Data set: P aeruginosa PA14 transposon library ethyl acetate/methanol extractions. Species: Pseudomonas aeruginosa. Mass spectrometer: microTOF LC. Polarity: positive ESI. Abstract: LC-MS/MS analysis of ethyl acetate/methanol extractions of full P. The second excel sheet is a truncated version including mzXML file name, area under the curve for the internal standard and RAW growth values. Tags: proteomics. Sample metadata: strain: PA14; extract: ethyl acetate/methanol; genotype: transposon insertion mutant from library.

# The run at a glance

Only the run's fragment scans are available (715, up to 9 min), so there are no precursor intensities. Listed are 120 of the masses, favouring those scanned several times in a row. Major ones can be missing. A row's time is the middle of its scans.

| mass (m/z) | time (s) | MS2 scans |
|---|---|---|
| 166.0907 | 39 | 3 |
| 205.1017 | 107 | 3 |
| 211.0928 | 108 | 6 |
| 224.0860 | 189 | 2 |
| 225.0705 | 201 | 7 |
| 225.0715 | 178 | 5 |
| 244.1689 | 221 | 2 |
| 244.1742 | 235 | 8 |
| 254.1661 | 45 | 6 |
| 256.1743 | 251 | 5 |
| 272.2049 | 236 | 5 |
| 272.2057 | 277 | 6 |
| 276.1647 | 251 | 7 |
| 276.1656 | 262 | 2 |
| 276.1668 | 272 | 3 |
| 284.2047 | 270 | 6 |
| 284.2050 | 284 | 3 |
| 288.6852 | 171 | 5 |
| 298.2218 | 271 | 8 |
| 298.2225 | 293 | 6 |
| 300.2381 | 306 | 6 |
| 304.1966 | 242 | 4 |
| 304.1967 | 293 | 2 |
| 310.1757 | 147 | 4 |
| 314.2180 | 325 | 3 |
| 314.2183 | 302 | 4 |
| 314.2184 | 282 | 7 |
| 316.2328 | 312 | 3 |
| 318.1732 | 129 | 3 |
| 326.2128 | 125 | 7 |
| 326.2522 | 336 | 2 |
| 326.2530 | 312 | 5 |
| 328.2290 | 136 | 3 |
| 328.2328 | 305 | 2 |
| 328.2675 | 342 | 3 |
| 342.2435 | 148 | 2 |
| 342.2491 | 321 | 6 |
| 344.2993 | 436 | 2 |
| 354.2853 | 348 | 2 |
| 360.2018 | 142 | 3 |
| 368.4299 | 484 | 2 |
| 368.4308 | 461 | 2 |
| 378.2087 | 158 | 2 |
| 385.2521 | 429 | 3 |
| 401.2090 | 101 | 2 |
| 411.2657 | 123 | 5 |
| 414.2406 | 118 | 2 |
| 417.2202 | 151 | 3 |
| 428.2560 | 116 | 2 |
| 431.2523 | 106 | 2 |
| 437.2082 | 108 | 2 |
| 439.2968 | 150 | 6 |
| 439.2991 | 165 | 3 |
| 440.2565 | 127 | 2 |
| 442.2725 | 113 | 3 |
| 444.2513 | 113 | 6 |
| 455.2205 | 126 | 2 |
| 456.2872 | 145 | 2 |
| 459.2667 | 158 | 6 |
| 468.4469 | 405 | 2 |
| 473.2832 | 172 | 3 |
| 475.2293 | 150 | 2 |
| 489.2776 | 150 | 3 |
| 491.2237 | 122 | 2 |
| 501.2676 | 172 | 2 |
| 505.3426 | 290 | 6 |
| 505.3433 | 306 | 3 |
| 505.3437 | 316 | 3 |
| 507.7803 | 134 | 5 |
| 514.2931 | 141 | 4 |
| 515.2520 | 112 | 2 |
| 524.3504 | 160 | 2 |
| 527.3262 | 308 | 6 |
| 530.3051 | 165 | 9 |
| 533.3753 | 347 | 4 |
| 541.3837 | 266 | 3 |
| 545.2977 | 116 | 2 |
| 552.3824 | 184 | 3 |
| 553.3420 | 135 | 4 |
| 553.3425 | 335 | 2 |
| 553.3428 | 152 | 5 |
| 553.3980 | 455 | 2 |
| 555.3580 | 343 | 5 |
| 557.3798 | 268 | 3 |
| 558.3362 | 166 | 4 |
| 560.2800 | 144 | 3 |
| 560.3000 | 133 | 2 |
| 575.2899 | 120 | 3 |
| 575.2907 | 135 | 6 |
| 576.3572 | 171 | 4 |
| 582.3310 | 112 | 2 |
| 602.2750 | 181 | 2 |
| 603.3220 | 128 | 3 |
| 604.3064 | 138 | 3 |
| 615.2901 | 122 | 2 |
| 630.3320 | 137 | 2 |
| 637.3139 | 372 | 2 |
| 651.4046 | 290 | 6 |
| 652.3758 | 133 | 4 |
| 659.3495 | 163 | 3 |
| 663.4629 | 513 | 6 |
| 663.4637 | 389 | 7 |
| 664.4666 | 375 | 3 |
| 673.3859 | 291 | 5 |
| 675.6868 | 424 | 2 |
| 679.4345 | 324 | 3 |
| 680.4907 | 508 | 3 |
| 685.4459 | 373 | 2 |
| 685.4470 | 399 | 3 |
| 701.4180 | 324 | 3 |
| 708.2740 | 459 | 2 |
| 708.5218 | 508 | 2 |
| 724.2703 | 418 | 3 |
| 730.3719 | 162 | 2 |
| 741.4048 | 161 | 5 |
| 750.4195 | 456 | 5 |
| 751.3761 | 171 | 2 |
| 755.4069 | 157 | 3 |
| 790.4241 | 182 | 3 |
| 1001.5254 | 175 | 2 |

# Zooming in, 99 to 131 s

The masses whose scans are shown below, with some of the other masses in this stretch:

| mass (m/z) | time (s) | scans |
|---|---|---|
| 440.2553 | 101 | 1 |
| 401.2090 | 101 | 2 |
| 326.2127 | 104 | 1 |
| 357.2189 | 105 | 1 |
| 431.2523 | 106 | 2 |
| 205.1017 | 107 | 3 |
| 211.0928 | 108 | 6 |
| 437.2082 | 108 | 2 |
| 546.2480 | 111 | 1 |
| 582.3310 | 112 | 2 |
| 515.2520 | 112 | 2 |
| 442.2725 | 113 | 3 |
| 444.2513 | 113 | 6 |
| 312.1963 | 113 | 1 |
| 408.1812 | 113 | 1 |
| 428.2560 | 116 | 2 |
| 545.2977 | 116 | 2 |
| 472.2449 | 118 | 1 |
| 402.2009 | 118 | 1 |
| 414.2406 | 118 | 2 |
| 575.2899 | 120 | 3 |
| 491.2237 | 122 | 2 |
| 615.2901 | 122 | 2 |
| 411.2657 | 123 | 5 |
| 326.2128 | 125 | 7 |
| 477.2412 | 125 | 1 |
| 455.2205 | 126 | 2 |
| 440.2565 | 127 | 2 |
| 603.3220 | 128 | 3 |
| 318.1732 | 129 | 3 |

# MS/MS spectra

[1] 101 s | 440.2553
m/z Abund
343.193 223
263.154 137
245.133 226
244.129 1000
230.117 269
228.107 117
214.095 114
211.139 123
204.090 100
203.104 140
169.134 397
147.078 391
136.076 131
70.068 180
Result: C20H34N5O6+; most likely C20H33N5O6 as [M+H]+. No structure assigned. This scan alone may not settle the call.
Peak formulas, by exact mass:
136.076 C8H10NO+
169.134 C9H17N2O+
211.139 C6H19N4O4+
230.117 C14H16NO2+
244.129 C10H18N3O4+ (C10H16N2O2 lost)
263.154 C18H19N2+
Chance of each structure for C20H33N5O6 [M+H]+:
0.19 CC(C)C(NC(=O)C1CCCN1)C(=O)N1CCCC1C(=O)NC(CCC(N)=O)C(=O)O (in silico)
0.81 other

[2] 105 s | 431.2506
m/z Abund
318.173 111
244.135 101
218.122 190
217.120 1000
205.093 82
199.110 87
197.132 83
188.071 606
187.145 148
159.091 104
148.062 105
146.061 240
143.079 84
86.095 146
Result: C19H35N4O7+; most likely C19H34N4O7 as [M+H]+. No structure assigned. Class: Polypeptides. This scan alone may not settle the call.
Peak formulas, by exact mass:
86.095 C5H12N+
146.061 C9H8NO+
148.062 C5H10NO4+
159.091 C10H11N2+
187.145 C9H19N2O2+
188.071 C11H10NO2+
197.132 C15H17+
199.110 C14H15O+
205.093 C6H13N4O4+
318.173 C18H24NO4+

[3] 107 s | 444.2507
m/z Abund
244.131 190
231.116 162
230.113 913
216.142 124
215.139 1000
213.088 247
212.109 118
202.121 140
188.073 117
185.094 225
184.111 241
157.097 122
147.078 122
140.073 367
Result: C19H34N5O7+; most likely C19H33N5O7 as [M+H]+. No structure assigned. This scan alone may not settle the call.
Peak formulas, by exact mass:
147.078 C5H11N2O3+
157.097 C7H13N2O2+
184.111 C13H14N+
202.121 C13H16NO+
212.109 C14H14NO+
213.088 C9H13N2O4+
215.139 C10H19N2O3+
230.113 C9H16N3O4+

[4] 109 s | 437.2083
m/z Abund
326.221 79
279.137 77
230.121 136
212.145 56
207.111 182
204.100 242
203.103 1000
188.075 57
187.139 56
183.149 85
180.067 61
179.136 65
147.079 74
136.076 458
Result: C20H29N4O7+; most likely C20H28N4O7 as [M+H]+. No structure assigned. This scan alone may not settle the call.
Peak formulas, by exact mass:
136.076 C8H10NO+
180.067 C9H10NO3+
183.149 C10H19N2O+
203.103 C8H15N2O4+
212.145 C15H18N+
Chance of each structure for C20H28N4O7 [M+H]+:
0.07 CC(NC(=O)C(N)Cc1ccc(O)cc1)C(=O)N1CCCC1C(=O)NC(CO)C(=O)O (in silico)
0.05 CC(N)C(=O)NC(Cc1ccc(O)cc1)C(=O)N1CCCC1C(=O)NC(CO)C(=O)O (in silico)
0.88 other

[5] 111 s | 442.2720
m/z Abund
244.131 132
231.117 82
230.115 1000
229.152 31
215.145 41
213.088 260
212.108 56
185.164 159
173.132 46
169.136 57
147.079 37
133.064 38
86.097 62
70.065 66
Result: C20H36N5O6+; most likely C20H35N5O6 as [M+H]+. No structure assigned.
Peak formulas, by exact mass:
70.065 C4H8N+
86.097 C5H12N+
173.132 C13H17+
185.164 C10H21N2O+
212.108 C14H14NO+
213.088 C9H13N2O4+
215.145 C15H19O+
244.131 C10H18N3O4+ (C10H18N2O2 lost)
Chance of each structure for C20H35N5O6 [M+H]+:
0.06 CCC(C)C(N)C(=O)NC(C(=O)N1CCCC1C(=O)NC(CC(N)=O)C(=O)O)C(C)C (in silico)
0.04 CC(C)CC(N)C(=O)NC(C(=O)N1CCCC1C(=O)NC(CC(N)=O)C(=O)O)C(C)C (in silico)
0.90 other

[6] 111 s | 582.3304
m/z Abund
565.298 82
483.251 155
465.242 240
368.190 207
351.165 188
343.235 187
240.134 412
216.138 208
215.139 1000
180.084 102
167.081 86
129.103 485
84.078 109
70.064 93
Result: C26H44N7O8+; most likely C26H43N7O8 as [M+H]+. No structure assigned. Class: Polypeptides.
Peak formulas, by exact mass:
70.064 C4H8N+
129.103 C6H13N2O+
167.081 C8H11N2O2+
215.139 C10H19N2O3+
216.138 C14H18NO+
240.134 C11H18N3O3+
465.242 C21H33N6O6+ (C5H11NO2 lost)
483.251 C21H35N6O7+ (C5H9NO lost)
565.298 C26H41N6O8+ (NH3 lost)
Chance of each structure for C26H43N7O8 [M+H]+:
0.17 CC(C)C(NC(=O)C1CCCN1C(=O)C(CCCCN)NC(=O)C(CCC(N)=O)NC(=O)C1CCC(=O)N1)C(=O)O (in silico)
0.83 other

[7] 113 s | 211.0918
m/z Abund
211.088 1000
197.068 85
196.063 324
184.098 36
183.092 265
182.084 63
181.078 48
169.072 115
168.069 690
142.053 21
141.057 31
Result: Best ion formula, uncertain: C10H15N2OS+. This ion alone may not settle the call. Some main peaks are unassigned, so the spectrum may be mixed.

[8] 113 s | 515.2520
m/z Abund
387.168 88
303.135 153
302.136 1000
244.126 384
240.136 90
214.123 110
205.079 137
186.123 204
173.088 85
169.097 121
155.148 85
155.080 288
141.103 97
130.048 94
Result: C21H35N6O9+; most likely C21H34N6O9 as [M+H]+. No structure assigned. Class: Carboxylic acids and derivatives. This scan alone may not settle the call.
Peak formulas, by exact mass:
141.103 C7H13N2O+
169.097 C8H13N2O2+
186.123 C8H16N3O2+
214.123 C14H16NO+
244.126 C5H18N5O6+
303.135 C16H19N2O4+
Chance of each structure for C21H34N6O9 [M+H]+:
0.19 CC(C)C(NC(=O)C(N)CC(N)=O)C(=O)N1CCCC1C(=O)NCC(=O)NC(CCC(=O)O)C(=O)O (in silico)
0.81 other

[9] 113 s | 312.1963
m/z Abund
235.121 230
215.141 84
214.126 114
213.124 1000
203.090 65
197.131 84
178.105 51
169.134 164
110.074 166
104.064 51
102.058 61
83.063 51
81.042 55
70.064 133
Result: [M+H]+ of C15H25N3O4; a weak lead is Val-pro-pro, CC(C)C(N)C(=O)N1CCCC1C(=O)N1CCCC1C(=O)O or something close to it. This scan alone may not settle the call.
Peak formulas, by exact mass:
70.064 C4H8N+
169.134 C9H17N2O+ (C6H9NO3 lost)
197.131 C10H17N2O2+ (C5H9NO2 lost)
213.124 C10H17N2O3+ (C5H9NO lost)
215.141 C10H19N2O3+ (C5H7NO lost)
Chance of each structure for C15H25N3O4 [M+H]+:
0.27 Val-pro-pro, CC(C)C(N)C(=O)N1CCCC1C(=O)N1CCCC1C(=O)O
0.04 CCCC(N)C(=O)N1CCCC1C(=O)N1CCCC1C(=O)O (in silico)
0.69 other

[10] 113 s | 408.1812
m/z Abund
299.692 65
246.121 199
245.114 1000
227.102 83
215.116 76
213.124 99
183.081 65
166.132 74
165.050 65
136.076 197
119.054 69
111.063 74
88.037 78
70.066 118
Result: [M+H]+ of C19H25N3O7; a weak lead is Tyr-Pro-Glu, NC(Cc1ccc(O)cc1)C(=O)N1CCCC1C(=O)NC(CCC(=O)O)C(=O)O or something close to it. This scan alone may not settle the call.
Peak formulas, by exact mass:
70.066 C4H8N+
88.037 C3H6NO2+
136.076 C8H10NO+
165.050 C4H9N2O5+
166.132 C9H16N3+
183.081 C13H11O+
213.124 C10H17N2O3+ (C9H9NO4 lost)
215.116 C13H15N2O+ (C6H11NO6 lost)
227.102 C10H15N2O4+ (C9H11NO3 lost)
245.114 C10H17N2O5+ (C9H9NO2 lost)

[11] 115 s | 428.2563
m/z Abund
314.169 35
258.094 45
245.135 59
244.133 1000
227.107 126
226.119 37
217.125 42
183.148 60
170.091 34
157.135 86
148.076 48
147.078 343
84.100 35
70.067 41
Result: C19H34N5O6+; most likely C19H33N5O6 as [M+H]+. No structure assigned. This scan alone may not settle the call.
Peak formulas, by exact mass:
70.067 C4H8N+
147.078 C5H11N2O3+
148.076 C9H10NO+
157.135 C8H17N2O+
183.148 C10H19N2O+
217.125 C14H17O2+
227.107 C15H15O2+
Chance of each structure for C19H33N5O6 [M+H]+:
0.09 CCC(C)C(NC(=O)C(C)N)C(=O)N1CCCC1C(=O)NC(CCC(N)=O)C(=O)O (in silico)
0.06 CC(C)CC(NC(=O)C(C)N)C(=O)N1CCCC1C(=O)NC(CCC(N)=O)C(=O)O (in silico)
0.85 other

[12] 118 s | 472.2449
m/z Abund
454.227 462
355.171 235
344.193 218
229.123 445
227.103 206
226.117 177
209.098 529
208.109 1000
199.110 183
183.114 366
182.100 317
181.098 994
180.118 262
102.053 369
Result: Best ion formula, uncertain: C20H34N5O8+. This scan alone may not settle the call.
Peak formulas, by exact mass:
181.098 C9H13N2O2+
183.114 C9H15N2O2+
199.110 C14H15O+
208.109 C10H14N3O2+
209.098 C15H13O+
227.103 C10H15N2O4+
229.123 C15H17O2+
344.193 C14H26N5O5+ (C6H8O3 lost)
454.227 C20H32N5O7+ (H2O lost)

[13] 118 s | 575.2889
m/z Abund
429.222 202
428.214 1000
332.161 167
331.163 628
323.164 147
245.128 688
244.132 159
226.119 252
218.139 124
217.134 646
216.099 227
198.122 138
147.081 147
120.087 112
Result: [M+H]+ of C27H38N6O8; a weak lead is NC(=O)CCC(NC(=O)C1CCCN1C(=O)C1CCCN1C(=O)C(N)Cc1ccccc1)C(=O)NC(CO)C(=O)O or something close to it. Class: Polypeptides. This scan alone may not settle the call.
Peak formulas, by exact mass:
147.081 C10H11O+
216.099 C8H14N3O4+
217.134 C13H17N2O+
226.119 C10H16N3O3+
245.128 C14H17N2O2+

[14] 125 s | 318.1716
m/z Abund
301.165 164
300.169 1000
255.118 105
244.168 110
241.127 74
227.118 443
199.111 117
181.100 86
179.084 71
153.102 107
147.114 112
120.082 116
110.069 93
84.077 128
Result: Best ion formula, uncertain: C18H24NO4+. This scan alone may not settle the call. Some main peaks are unassigned, so the spectrum may be mixed.

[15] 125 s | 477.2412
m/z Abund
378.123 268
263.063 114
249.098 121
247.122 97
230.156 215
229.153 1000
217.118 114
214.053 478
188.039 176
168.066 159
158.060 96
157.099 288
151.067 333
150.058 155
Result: C20H37N4O7S+; most likely C20H36N4O7S as [M+H]+. No structure assigned. This scan alone may not settle the call.
Peak formulas, by exact mass:
150.058 C5H12NO2S+
158.060 C10H8NO+
168.066 C8H10NO3+
188.039 C7H10NO3S+
214.053 C9H12NO3S+
217.118 C9H17N2O4+
229.153 C11H21N2O3+
Chance of each structure for C20H36N4O7S [M+H]+:
0.07 CCC(C)C(NC(=O)C1CCCN1C(=O)C(CCS(C)=O)NC(=O)C(N)C(C)O)C(=O)O (in silico)
0.03 CC(C)CC(NC(=O)C1CCCN1C(=O)C(CCS(C)=O)NC(=O)C(N)C(C)O)C(=O)O (in silico)
0.90 other

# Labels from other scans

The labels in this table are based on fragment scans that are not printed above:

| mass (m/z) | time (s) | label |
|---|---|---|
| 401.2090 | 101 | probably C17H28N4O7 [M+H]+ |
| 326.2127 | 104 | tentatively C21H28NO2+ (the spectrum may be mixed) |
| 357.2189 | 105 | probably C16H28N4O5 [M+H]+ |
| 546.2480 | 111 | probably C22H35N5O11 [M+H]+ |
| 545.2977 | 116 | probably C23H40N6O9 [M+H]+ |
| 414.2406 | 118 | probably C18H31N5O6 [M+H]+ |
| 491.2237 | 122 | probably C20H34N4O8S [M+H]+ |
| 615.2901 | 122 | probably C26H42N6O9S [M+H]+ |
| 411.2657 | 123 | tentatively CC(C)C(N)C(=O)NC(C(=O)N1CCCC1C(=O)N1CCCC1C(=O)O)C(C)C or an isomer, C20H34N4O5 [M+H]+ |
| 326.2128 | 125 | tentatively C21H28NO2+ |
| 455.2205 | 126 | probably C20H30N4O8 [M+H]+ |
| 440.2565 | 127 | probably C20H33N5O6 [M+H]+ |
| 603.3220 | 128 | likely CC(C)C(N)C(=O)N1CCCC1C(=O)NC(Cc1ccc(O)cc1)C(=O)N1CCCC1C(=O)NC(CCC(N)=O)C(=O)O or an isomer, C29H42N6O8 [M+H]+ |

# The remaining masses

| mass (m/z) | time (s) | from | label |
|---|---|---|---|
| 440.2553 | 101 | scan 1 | probably C20H33N5O6 [M+H]+ |
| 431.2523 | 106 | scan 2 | probably C19H34N4O7 [M+H]+ |
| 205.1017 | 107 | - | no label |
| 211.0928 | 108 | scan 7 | tentatively C10H15N2OS+ (the spectrum may be mixed) |
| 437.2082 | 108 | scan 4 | probably C20H28N4O7 [M+H]+ |
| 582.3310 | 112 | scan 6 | probably C26H43N7O8 [M+H]+ |
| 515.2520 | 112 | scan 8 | probably C21H34N6O9 [M+H]+ |
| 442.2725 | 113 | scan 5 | probably C20H35N5O6 [M+H]+ |
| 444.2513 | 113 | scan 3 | probably C19H33N5O7 [M+H]+ |
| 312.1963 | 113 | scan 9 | tentatively Val-pro-pro or an isomer, C15H25N3O4 [M+H]+ |
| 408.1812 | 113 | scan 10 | tentatively Tyr-Pro-Glu or an isomer, C19H25N3O7 [M+H]+ |
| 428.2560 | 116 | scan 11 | probably C19H33N5O6 [M+H]+ |
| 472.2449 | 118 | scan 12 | tentatively C20H34N5O8+ |
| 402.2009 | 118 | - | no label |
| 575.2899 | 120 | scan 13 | tentatively NC(=O)CCC(NC(=O)C1CCCN1C(=O)C1CCCN1C(=O)C(N)Cc1ccccc1)C(=O)NC(CO)C(=O)O or an isomer, C27H38N6O8 [M+H]+ |
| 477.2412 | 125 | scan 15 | probably C20H36N4O7S [M+H]+ |
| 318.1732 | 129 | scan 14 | tentatively C18H24NO4+ (the spectrum may be mixed) |